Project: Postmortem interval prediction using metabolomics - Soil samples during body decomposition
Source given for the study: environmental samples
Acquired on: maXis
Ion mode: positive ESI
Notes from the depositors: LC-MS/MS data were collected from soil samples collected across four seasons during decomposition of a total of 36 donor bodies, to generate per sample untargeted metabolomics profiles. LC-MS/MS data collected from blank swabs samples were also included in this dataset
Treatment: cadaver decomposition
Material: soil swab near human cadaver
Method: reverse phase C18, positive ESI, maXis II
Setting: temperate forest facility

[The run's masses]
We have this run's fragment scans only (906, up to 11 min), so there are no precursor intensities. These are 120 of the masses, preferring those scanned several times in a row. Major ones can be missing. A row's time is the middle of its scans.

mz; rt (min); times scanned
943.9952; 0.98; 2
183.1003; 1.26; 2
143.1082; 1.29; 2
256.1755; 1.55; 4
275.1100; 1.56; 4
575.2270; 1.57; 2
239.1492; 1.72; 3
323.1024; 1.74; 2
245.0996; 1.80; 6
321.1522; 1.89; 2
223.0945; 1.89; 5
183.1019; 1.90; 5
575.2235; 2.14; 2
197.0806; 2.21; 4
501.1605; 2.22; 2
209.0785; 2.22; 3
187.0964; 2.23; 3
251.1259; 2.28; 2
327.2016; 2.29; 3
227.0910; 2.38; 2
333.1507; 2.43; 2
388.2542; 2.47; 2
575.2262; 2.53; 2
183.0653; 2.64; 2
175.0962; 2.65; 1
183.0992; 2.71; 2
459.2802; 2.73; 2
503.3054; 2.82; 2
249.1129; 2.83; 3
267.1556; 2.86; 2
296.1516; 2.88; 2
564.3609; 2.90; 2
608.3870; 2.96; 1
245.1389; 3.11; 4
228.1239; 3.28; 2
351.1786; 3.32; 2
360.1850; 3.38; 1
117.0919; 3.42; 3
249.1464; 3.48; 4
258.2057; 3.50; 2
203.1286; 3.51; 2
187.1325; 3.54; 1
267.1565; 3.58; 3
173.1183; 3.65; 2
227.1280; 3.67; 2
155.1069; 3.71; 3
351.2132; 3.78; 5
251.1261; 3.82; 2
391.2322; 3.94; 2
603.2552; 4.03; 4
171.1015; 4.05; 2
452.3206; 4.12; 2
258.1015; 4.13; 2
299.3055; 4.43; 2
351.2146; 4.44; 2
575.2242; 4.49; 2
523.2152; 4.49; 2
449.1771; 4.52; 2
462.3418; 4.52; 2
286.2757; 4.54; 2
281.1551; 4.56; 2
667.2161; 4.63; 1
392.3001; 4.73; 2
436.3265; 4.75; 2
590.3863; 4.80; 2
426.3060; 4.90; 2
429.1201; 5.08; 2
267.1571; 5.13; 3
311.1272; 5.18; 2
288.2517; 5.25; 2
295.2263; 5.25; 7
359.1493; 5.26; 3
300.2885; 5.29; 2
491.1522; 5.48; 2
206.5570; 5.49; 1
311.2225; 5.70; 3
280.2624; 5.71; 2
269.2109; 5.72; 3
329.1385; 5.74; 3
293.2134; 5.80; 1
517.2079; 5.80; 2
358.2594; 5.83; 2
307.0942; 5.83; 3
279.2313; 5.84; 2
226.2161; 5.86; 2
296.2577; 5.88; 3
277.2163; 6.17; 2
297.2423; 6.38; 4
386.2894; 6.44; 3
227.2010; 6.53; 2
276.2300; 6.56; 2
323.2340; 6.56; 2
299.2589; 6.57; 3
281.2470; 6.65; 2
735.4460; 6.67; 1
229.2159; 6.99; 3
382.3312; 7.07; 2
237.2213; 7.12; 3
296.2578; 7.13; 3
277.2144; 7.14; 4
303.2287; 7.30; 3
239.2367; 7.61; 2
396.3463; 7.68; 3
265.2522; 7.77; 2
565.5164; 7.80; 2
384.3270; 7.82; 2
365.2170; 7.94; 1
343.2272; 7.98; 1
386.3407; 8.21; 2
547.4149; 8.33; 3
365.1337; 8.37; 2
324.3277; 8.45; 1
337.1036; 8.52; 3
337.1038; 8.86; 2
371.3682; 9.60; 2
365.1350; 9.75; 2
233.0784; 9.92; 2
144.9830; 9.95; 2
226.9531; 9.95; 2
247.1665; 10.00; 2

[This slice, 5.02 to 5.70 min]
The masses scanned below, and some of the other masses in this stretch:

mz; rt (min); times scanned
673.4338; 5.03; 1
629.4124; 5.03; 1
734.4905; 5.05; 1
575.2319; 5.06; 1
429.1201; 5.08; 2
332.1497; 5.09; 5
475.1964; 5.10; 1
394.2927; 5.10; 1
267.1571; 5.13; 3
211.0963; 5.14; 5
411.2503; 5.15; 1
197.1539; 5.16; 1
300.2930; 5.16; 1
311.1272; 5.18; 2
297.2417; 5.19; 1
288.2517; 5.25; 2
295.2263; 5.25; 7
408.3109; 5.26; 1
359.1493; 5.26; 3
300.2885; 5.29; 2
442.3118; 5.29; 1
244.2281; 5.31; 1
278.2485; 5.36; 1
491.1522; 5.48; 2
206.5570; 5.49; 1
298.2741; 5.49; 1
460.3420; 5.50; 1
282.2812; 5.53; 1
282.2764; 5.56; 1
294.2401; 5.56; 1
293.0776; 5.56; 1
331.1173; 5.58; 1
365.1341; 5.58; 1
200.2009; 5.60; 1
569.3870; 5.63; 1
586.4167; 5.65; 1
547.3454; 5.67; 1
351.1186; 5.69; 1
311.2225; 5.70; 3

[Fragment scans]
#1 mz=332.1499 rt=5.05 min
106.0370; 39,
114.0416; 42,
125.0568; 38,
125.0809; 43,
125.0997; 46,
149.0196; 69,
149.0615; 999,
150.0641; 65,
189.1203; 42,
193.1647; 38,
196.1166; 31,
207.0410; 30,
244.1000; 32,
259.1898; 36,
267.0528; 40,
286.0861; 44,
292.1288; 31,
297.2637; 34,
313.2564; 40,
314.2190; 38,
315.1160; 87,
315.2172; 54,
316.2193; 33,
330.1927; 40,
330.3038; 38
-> The ion is C18H22NO5+. This scan alone may not settle the call. Confidence 0.92.
Peaks:
m/z 149.0615 C9H9O2+ loss of C9H13NO3

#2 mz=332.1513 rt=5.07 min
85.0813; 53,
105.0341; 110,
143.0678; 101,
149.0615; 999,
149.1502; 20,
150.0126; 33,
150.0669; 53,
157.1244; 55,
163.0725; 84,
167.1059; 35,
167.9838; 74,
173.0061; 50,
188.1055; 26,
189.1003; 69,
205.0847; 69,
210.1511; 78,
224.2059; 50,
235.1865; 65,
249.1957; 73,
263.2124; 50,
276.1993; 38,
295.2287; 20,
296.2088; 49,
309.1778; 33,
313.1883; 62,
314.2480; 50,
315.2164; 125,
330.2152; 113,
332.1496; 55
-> Best ion formula, uncertain: C18H22NO5+. This scan alone may not settle the call. Confidence 0.89.
Peaks:
m/z 332.1496 C18H22NO5+ precursor
m/z 205.0847 C12H13O3+ loss of C6H9NO2
m/z 149.0615 C9H9O2+ loss of C9H13NO3
m/z 105.0341 C7H5O+

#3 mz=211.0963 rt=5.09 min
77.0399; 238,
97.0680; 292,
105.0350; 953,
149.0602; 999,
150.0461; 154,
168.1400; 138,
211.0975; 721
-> Likely 2-(2-Hydroxyethoxy)ethyl benzoate, O=C(OCCOCCO)c1ccccc1 (C11H14O4, [M+H]+). Confidence 0.72. Class: Benzene and substituted derivatives.
Peaks:
m/z 211.0975 C11H15O4+ precursor
m/z 149.0602 C9H9O2+ (*CCOC(=O)c1ccccc1)
m/z 105.0350 C7H5O+ benzoyl
m/z 77.0399 C6H5+ phenyl
Structure candidates for C11H14O4 [M+H]+, most likely first:
2-(2-Hydroxyethoxy)ethyl benzoate, O=C(OCCOCCO)c1ccccc1 (0.72)
other (0.28)

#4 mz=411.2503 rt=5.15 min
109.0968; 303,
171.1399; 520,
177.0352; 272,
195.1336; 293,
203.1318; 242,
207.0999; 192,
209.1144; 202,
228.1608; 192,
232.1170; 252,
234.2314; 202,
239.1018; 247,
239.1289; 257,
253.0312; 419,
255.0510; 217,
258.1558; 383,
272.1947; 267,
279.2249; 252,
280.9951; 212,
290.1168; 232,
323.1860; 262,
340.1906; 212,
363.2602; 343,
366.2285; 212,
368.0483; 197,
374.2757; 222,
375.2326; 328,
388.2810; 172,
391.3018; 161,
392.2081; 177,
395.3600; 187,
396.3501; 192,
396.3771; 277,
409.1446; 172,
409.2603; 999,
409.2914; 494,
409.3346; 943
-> Precursor loses 2 H2O to 375.2326, CH3NO to 366.2285. Fragments with one fitting formula: 171.1399 C10H19O2+.

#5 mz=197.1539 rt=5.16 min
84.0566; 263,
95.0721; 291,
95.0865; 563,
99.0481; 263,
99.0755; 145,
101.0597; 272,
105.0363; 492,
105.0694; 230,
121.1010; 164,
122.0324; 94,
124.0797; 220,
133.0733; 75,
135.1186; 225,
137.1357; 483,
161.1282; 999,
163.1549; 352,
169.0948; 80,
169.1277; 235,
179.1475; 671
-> Fragments with one fitting formula: 135.1186 C10H15+, 95.0865 C7H11+.

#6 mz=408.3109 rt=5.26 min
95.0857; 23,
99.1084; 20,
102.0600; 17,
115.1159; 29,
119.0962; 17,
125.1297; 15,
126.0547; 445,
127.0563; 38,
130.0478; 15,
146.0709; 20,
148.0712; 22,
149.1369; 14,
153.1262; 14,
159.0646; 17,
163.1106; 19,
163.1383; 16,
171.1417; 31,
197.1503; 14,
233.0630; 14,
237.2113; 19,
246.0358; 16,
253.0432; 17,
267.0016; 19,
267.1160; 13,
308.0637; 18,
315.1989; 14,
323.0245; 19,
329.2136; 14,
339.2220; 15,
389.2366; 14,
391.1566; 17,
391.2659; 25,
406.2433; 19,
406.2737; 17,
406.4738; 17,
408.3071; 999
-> Best ion formula, uncertain: C24H42NO4+. Confidence 0.53.
Peaks:
m/z 408.3071 C24H42NO4+ precursor
m/z 163.1106 C11H15O+
m/z 126.0547 C6H8NO2+
m/z 95.0857 C7H11+

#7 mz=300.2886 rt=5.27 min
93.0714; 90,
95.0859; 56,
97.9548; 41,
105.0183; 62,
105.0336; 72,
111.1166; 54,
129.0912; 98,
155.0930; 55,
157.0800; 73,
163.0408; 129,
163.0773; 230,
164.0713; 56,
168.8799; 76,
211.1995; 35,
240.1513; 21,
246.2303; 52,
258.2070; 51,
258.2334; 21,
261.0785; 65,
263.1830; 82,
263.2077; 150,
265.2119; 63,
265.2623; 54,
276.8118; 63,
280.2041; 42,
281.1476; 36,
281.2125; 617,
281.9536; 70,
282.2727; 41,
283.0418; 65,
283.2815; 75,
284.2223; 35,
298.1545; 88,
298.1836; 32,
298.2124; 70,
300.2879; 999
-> The ion is C18H38NO2+. This scan alone may not settle the call.

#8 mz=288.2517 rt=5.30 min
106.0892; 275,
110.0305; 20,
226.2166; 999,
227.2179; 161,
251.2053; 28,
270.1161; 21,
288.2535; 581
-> [M+H]+ of C16H33NO3; probably Lauryl diethanolamide, CCCCCCCCCCCC(=O)N(CCO)CCO or a near isomer. Confidence 0.83. Class: Fatty Acyls. This scan alone may not settle the call.
Peaks:
m/z 288.2535 C16H34NO3+ precursor
m/z 226.2166 C14H28NO+ loss of C2H6O2
Structure candidates for C16H33NO3 [M+H]+, most likely first:
Lauryl diethanolamide, CCCCCCCCCCCC(=O)N(CCO)CCO (0.36)
other (0.64)

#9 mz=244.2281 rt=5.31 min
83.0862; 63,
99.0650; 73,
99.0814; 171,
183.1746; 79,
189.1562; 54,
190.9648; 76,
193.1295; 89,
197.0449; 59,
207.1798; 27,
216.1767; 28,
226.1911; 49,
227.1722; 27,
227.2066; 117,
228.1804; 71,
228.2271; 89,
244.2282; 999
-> Best ion formula, uncertain: C14H30NO2+.

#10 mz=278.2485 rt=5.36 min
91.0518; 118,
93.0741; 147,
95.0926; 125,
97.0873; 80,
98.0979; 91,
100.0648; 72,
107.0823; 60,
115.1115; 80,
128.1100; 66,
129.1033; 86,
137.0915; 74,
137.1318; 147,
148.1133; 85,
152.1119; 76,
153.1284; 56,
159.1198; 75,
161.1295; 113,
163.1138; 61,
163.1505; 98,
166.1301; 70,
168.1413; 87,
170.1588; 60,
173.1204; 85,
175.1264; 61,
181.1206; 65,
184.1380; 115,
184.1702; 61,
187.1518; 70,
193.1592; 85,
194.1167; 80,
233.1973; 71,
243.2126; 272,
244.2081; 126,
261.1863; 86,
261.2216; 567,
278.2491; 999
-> Best ion formula, uncertain: C18H32NO+.

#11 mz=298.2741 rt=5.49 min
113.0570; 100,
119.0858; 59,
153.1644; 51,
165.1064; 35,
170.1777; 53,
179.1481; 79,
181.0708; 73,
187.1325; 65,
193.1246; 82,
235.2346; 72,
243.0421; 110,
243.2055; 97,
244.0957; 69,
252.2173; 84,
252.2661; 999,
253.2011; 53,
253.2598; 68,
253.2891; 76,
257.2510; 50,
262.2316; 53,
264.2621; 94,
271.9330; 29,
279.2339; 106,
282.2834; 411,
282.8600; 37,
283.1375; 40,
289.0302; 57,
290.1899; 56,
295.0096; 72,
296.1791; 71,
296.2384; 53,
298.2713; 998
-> Best ion formula, uncertain: C18H36NO2+. Confidence 0.83.
Peaks:
m/z 298.2713 C18H36NO2+ precursor
m/z 252.2661 C17H34N+ loss of CH2O2
m/z 153.1644 C11H21+ loss of C7H15NO2
m/z 119.0858 C9H11+

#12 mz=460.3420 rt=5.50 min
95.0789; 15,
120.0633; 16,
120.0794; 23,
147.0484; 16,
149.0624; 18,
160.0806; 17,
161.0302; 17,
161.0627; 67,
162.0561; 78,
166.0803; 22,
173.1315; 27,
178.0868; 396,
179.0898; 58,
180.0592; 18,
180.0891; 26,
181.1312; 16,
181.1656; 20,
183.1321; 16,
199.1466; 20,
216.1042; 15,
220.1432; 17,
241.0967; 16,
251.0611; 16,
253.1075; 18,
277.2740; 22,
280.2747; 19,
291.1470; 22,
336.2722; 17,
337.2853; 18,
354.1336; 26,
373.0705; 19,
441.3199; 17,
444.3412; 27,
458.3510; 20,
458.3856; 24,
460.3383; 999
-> Tentative formulas, best first: C25H50NO4S+, score 0.14.

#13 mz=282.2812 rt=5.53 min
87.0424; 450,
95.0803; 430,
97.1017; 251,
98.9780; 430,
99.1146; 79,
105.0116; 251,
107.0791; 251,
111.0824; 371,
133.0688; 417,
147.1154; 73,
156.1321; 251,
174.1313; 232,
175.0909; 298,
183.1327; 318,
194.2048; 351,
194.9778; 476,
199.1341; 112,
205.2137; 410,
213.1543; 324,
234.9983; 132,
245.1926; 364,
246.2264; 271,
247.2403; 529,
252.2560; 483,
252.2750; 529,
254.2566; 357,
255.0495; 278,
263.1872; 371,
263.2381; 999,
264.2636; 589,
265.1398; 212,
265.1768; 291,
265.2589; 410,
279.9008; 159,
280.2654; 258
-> Fragments with one fitting formula: 97.1017 C7H13+.

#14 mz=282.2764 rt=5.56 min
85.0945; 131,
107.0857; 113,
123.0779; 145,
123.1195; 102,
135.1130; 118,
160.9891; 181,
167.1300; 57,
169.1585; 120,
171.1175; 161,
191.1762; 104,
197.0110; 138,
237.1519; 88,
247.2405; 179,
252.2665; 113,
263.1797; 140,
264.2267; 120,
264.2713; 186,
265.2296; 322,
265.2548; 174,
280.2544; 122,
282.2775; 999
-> Precursor loses CH2O to 252.2665, H2O + NH3 to 247.2405.

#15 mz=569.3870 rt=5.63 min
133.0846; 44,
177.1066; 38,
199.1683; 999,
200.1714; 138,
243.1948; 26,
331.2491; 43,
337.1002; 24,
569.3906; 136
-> Tentatively CCCCCCCCCC(=O)OCCOCCOCCOCCOCCOCCOCCOCCOCCO (C28H56O11, [M+H]+). Confidence 0.68.
Peaks:
m/z 569.3906 C28H57O11+ precursor
m/z 331.2491 C18H35O5+
m/z 199.1683 C12H23O2+
m/z 133.0846 C6H13O3+
Structure candidates for C28H56O11 [M+H]+, most likely first:
CCCCCCCCCC(=O)OCCOCCOCCOCCOCCOCCOCCOCCOCCO (0.68)
other (0.32)

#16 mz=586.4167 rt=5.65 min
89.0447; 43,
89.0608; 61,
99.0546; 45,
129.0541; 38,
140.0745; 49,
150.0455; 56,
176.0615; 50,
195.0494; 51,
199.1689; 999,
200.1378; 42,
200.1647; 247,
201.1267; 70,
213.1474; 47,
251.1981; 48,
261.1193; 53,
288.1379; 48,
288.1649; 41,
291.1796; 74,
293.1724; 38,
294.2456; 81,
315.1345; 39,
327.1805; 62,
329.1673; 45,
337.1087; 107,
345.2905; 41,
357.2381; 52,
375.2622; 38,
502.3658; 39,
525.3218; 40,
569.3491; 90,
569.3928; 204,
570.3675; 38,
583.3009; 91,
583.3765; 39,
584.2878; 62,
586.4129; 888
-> Elutes with scan 15, and the two masses fit one molecule, C28H56O11, as [M+H]+ there and [M+NH4]+ here. That would make the ion C28H60NO11+.
Peaks:
m/z 586.4129 C28H60NO11+ precursor
m/z 569.3928 C28H57O11+ loss of NH3
m/z 294.2456 C18H32NO2+
m/z 291.1796 C14H27O6+
m/z 251.1981 C16H27O2+
m/z 213.1474 C12H21O3+
m/z 201.1267 C14H17O+
m/z 200.1647 C11H22NO2+
m/z 199.1689 C12H23O2+
m/z 195.0494 C6H11O7+
m/z 89.0608 C4H9O2+

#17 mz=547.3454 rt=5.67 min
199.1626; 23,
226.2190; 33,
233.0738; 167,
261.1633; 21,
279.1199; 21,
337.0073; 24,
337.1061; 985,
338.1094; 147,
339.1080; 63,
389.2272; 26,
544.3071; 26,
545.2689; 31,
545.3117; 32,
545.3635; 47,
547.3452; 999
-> Best ion formula, uncertain: C26H52NaO10+. Another ion of the same compound would help confirm this. Some main peaks are unassigned, so the spectrum may be mixed.

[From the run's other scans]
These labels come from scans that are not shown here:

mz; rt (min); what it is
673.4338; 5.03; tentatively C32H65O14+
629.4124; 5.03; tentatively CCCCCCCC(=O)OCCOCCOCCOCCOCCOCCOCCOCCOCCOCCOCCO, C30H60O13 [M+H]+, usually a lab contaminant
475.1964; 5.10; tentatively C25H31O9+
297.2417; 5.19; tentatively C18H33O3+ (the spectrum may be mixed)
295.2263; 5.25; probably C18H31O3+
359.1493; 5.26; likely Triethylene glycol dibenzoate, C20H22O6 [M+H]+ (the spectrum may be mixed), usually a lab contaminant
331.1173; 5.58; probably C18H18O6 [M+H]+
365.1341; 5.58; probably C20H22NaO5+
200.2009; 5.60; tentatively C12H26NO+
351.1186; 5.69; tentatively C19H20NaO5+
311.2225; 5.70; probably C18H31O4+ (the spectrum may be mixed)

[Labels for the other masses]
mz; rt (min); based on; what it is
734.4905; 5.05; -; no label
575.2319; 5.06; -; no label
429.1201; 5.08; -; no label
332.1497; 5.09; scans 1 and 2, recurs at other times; probably C18H22NO5+ (perhaps background, or a peak's tail)
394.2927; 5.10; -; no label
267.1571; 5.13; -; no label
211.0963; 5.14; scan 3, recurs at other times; likely 2-(2-Hydroxyethoxy)ethyl benzoate, C11H14O4 [M+H]+, usually a lab contaminant (perhaps background, or a peak's tail)
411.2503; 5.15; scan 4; no label
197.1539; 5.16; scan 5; no label
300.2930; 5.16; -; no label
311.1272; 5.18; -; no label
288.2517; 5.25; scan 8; likely Lauryl diethanolamide or an isomer, C16H33NO3 [M+H]+, usually a lab contaminant
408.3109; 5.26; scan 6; tentatively C24H42NO4+
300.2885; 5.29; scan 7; probably C18H38NO2+
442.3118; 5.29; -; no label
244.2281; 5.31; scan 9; tentatively C14H30NO2+
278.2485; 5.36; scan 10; tentatively C18H32NO+
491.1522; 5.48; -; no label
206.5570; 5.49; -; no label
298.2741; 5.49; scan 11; tentatively C18H36NO2+
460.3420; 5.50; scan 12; no label
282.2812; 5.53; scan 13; no label
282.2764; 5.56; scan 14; no label
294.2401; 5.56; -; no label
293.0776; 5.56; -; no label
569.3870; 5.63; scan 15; tentatively CCCCCCCCCC(=O)OCCOCCOCCOCCOCCOCCOCCOCCOCCO, C28H56O11 [M+H]+, usually a lab contaminant
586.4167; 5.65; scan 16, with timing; probably [M+NH4]+ of the molecule that gives 569.3870 (tentatively CCCCCCCCCC(=O)OCCOCCOCCOCCOCCOCCOCCOCCOCCO), usually a lab contaminant
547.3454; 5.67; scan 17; tentatively C26H52NaO10+ (the spectrum may be mixed)

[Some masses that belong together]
- At 5.63 min, 2 masses probably come from one molecule, tentatively CCCCCCCCCC(=O)OCCOCCOCCOCCOCCOCCOCCOCCOCCO (C28H56O11), usually a lab contaminant: 569.3870 [M+H]+ and 586.4167 [M+NH4]+.